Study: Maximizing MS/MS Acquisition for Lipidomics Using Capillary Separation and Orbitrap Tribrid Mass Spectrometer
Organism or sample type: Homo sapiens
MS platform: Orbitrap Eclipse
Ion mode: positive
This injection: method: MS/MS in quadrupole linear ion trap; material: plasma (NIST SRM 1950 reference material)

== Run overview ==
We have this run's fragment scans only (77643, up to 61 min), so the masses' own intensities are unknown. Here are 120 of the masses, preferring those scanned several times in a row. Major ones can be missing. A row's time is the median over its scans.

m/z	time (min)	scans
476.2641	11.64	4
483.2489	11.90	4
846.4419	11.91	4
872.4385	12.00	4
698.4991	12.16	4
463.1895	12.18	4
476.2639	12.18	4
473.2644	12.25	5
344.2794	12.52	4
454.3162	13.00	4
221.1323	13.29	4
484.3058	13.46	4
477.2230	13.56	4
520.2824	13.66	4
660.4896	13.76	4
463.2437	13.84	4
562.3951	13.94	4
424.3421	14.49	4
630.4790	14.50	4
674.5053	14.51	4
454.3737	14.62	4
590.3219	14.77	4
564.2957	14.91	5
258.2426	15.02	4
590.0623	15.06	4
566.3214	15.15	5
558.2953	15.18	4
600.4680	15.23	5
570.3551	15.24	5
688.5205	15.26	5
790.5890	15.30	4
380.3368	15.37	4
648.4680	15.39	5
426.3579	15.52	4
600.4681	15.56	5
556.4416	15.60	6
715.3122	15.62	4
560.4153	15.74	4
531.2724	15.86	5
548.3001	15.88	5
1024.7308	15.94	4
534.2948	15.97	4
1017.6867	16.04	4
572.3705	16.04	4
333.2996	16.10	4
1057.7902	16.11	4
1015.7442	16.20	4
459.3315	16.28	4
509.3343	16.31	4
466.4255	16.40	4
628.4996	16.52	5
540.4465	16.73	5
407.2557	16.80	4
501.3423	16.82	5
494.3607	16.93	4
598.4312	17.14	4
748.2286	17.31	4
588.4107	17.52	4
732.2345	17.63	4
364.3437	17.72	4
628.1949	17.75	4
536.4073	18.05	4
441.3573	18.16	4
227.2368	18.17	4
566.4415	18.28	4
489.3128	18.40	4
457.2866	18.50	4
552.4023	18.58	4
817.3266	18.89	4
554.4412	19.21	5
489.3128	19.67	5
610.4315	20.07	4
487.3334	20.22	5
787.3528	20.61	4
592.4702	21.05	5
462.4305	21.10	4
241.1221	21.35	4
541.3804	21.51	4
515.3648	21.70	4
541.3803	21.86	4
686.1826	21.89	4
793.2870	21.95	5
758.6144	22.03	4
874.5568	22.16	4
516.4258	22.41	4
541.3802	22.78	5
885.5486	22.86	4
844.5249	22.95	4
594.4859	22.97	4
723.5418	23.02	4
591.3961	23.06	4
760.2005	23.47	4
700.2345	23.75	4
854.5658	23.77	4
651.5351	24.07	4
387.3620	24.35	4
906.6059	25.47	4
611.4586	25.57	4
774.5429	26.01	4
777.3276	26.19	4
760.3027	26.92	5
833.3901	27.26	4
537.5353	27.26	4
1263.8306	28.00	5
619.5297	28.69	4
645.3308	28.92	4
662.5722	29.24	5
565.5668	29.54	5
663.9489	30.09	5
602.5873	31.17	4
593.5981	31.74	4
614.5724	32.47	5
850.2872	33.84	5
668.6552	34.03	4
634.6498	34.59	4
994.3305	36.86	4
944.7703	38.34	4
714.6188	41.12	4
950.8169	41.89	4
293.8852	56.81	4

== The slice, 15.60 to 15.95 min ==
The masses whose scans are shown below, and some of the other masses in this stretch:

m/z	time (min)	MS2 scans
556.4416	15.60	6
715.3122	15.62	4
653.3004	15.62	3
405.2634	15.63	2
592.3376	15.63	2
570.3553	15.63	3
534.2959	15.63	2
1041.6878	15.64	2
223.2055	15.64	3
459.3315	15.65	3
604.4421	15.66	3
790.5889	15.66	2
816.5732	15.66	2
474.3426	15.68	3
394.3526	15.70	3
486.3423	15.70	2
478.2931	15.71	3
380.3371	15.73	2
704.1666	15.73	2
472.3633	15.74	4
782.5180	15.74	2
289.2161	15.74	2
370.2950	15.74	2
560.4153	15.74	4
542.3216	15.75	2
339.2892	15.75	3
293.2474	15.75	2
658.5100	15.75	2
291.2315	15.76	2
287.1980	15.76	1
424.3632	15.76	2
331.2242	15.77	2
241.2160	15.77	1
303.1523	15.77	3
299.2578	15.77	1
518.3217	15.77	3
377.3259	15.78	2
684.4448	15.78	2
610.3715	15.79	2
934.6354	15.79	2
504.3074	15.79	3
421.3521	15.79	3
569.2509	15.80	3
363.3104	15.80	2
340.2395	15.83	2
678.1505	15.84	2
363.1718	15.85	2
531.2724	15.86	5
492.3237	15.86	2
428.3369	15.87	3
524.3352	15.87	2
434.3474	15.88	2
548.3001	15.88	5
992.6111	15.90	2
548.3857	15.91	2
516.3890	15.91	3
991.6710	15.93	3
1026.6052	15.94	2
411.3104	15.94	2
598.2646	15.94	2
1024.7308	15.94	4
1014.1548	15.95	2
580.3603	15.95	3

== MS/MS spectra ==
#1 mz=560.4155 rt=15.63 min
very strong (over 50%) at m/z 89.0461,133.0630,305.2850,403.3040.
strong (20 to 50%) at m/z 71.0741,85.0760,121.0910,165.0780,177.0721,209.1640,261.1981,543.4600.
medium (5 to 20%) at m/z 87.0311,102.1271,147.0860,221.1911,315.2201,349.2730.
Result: Ion formula C30H58NO8+; adduct and structure open. A better scan would help confirm this.

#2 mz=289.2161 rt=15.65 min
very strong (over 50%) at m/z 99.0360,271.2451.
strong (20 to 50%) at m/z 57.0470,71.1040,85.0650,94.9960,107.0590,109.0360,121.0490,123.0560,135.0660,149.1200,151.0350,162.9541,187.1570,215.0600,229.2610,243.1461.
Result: Ion formula probably C19H29O2+. Much of the strong signal is not assigned to this ion.

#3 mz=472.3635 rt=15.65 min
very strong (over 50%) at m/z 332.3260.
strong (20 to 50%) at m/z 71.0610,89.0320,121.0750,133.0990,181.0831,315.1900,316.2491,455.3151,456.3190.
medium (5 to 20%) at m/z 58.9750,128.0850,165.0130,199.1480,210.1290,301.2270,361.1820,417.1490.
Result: Ion formula C26H50NO6+; adduct and structure open. A better scan would help confirm this. Much of the strong signal is not assigned to this ion.

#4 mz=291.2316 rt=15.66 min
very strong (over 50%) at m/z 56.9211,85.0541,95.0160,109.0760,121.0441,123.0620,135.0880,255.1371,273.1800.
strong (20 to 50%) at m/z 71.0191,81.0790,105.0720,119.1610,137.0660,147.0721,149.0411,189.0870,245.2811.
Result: Ion formula probably C19H31O2+. A better scan would help confirm this. Much of the strong signal is not assigned to this ion.

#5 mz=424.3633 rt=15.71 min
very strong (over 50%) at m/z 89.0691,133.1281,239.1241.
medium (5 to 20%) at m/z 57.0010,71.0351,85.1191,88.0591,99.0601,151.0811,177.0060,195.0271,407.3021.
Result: Ion formula C22H50NO6+; adduct and structure open. A better scan would help confirm this. Much of the strong signal is not assigned to this ion.

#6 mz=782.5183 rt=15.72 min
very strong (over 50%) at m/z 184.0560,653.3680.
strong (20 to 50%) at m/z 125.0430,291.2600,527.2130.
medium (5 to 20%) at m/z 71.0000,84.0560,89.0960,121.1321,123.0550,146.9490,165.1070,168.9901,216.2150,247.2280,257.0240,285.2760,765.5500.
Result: Formula: undetermined. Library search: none.

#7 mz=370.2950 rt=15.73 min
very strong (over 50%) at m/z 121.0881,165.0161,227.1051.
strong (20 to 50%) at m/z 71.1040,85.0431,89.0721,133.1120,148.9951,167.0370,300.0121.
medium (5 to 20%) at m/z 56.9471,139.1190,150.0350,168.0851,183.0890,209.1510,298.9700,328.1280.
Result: Ion formula C21H40NO4+; adduct and structure open. A better scan would help confirm this. Much of the strong signal is not assigned to this ion.

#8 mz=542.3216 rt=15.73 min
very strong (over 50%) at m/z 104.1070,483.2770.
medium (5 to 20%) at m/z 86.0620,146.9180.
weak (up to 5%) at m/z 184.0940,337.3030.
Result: Ion formula probably C26H50NNaO7P+. Much of the strong signal is not assigned to this ion.

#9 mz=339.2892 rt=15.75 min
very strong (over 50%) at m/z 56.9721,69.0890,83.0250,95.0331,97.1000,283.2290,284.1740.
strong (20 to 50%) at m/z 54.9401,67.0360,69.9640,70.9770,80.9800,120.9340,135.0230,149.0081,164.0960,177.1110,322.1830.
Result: Ion formula C21H39O3+; adduct and structure open. A better scan would help confirm this. Much of the strong signal is not assigned to this ion.

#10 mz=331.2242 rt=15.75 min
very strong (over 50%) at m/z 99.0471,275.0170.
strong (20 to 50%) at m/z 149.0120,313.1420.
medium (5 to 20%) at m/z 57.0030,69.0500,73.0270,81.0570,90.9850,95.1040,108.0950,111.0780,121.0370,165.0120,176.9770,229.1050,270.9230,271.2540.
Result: Ion formula C19H32NaO3+; adduct and structure open. Another ion of the same compound would help confirm this.

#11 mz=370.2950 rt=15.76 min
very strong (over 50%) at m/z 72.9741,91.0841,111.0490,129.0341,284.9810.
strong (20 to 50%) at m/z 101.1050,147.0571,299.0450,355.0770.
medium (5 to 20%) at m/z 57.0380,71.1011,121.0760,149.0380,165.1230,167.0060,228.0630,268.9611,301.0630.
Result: Ion formula C21H40NO4+; adduct and structure open. A better scan would help confirm this. Much of the strong signal is not assigned to this ion.

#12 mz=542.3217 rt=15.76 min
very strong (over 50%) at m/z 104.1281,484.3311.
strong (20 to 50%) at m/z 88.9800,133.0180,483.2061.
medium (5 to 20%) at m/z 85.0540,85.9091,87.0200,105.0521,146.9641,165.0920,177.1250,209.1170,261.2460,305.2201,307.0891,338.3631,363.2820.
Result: Ion formula C26H50NNaO7P+; adduct and structure open. A better scan would help confirm this.

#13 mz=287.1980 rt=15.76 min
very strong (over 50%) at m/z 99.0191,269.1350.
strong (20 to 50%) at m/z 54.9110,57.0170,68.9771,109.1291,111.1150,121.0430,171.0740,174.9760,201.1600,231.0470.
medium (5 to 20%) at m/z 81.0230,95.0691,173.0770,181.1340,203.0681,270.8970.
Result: Formula: undetermined. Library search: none.

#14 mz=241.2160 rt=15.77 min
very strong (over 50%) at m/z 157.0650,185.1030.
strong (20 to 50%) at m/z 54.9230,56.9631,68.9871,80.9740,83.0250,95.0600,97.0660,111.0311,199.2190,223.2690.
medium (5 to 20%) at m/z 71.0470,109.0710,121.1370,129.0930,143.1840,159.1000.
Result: Ion formula probably C15H29O2+. Another ion of the same compound would help confirm this.

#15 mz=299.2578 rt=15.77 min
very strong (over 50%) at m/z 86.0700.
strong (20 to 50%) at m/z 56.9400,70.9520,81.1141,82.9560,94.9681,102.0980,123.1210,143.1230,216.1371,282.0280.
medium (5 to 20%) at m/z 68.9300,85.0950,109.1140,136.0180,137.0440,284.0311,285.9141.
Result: Ion formula probably C18H35O3+. Much of the strong signal is not assigned to this ion.

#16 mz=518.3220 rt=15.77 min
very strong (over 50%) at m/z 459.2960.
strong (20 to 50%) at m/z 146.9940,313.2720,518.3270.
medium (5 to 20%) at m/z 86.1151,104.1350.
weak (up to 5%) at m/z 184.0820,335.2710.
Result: Ion formula probably C24H50NNaO7P+. A better scan would help confirm this. Much of the strong signal is not assigned to this ion.

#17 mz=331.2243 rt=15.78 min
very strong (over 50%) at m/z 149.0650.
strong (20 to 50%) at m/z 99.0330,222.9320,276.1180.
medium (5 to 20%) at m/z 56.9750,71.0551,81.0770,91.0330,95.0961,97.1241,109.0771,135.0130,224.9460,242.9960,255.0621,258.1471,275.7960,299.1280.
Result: Ion formula C19H32NaO3+; adduct and structure open. Another ion of the same compound would help confirm this. Much of the strong signal is not assigned to this ion.

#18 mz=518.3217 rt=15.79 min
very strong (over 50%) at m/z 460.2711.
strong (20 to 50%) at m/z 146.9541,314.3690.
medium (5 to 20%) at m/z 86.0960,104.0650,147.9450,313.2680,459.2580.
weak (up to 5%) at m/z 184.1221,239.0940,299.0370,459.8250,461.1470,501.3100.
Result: Ion formula C24H50NNaO7P+; adduct and structure open. A better scan would help confirm this. Much of the strong signal is not assigned to this ion.

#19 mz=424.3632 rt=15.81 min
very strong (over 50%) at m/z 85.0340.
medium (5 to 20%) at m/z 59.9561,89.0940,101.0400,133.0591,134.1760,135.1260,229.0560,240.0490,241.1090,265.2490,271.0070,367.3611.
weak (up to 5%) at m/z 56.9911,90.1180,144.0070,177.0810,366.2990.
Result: Ion formula C22H50NO6+; adduct and structure open. A better scan would help confirm this. Much of the strong signal is not assigned to this ion.

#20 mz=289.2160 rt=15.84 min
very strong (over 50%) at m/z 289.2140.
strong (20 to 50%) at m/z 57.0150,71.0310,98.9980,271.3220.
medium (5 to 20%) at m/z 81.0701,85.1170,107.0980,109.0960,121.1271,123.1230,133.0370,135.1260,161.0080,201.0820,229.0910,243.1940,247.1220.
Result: Formula: undetermined. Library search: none.

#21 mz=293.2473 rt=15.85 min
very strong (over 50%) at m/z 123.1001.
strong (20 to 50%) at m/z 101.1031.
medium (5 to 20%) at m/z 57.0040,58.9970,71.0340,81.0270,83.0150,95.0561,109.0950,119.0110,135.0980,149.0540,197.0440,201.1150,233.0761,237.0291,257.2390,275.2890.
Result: Ion formula probably C19H33O2+. Much of the strong signal is not assigned to this ion.

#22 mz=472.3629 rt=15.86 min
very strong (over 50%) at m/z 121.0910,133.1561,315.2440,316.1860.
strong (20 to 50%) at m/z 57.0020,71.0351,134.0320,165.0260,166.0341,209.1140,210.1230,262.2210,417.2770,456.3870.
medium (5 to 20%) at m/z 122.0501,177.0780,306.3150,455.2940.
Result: Ion formula C26H50NO6+; adduct and structure open. A better scan would help confirm this. Much of the strong signal is not assigned to this ion.

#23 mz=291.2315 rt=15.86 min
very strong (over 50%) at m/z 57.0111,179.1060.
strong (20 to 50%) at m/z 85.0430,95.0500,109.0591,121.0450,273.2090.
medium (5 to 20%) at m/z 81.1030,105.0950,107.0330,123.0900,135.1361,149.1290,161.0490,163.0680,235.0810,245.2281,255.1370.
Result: Ion formula probably C19H31O2+. Much of the strong signal is not assigned to this ion.

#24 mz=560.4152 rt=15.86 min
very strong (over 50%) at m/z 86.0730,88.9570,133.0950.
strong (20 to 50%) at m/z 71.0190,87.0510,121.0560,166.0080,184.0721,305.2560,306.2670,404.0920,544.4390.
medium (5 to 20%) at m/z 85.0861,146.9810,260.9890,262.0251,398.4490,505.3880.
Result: Ion formula C30H58NO8+; adduct and structure open. A better scan would help confirm this. Much of the strong signal is not assigned to this ion.

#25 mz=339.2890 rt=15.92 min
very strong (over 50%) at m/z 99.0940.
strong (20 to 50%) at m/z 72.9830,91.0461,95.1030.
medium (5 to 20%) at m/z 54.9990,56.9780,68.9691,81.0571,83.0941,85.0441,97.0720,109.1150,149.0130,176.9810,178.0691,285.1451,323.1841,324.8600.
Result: Ion formula C21H39O3+; adduct and structure open. A better scan would help confirm this. Much of the strong signal is not assigned to this ion.

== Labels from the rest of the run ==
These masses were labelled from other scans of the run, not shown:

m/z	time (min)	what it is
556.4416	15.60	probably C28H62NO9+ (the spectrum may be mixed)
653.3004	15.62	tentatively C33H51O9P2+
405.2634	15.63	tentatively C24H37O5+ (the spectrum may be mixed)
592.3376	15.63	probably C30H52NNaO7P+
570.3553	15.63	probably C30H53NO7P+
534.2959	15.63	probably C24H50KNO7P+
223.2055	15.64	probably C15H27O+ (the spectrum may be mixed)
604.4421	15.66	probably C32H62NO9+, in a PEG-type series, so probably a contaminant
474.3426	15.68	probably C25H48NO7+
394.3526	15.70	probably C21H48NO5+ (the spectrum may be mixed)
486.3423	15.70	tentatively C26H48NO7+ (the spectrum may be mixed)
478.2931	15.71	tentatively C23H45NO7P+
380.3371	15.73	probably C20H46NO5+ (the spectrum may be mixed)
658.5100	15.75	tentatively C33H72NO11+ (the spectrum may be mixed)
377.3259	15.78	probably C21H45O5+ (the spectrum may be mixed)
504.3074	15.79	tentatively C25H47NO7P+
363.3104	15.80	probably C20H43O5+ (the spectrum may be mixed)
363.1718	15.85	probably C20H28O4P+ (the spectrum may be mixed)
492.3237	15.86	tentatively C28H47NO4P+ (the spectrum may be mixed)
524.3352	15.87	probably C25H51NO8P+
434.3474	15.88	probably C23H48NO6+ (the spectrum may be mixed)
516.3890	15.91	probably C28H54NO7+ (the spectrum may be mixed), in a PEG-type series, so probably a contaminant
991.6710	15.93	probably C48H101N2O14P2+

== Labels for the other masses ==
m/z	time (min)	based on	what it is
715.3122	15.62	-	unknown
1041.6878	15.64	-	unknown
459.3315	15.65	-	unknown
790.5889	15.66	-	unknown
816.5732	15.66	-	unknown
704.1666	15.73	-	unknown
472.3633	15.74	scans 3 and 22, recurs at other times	probably C26H50NO6+ (the spectrum may be mixed) (perhaps background, or a peak's tail)
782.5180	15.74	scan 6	unknown
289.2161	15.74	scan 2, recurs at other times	tentatively C19H29O2+ (the spectrum may be mixed) (perhaps background, or a peak's tail)
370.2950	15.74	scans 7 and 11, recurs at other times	probably C21H40NO4+ (the spectrum may be mixed) (perhaps background, or a peak's tail)
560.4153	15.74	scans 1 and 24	probably C30H58NO8+, in a PEG-type series, so probably a contaminant
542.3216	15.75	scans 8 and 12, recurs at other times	tentatively C26H50NNaO7P+ (the spectrum may be mixed) (perhaps background, or a peak's tail)
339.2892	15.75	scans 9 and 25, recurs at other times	probably C21H39O3+ (the spectrum may be mixed) (perhaps background, or a peak's tail)
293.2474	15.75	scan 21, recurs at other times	tentatively C19H33O2+ (the spectrum may be mixed) (perhaps background, or a peak's tail)
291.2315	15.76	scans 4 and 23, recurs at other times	tentatively C19H31O2+ (the spectrum may be mixed) (perhaps background, or a peak's tail)
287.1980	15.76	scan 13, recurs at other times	unknown (perhaps background, or a peak's tail)
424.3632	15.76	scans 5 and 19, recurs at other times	probably C22H50NO6+ (the spectrum may be mixed) (perhaps background, or a peak's tail)
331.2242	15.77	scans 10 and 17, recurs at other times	probably C19H32NaO3+ (perhaps background, or a peak's tail)
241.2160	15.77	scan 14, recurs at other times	tentatively C15H29O2+ (perhaps background, or a peak's tail)
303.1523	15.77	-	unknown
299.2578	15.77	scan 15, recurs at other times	tentatively C18H35O3+ (the spectrum may be mixed) (perhaps background, or a peak's tail)
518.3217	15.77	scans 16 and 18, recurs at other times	tentatively C24H50NNaO7P+ (the spectrum may be mixed) (perhaps background, or a peak's tail)
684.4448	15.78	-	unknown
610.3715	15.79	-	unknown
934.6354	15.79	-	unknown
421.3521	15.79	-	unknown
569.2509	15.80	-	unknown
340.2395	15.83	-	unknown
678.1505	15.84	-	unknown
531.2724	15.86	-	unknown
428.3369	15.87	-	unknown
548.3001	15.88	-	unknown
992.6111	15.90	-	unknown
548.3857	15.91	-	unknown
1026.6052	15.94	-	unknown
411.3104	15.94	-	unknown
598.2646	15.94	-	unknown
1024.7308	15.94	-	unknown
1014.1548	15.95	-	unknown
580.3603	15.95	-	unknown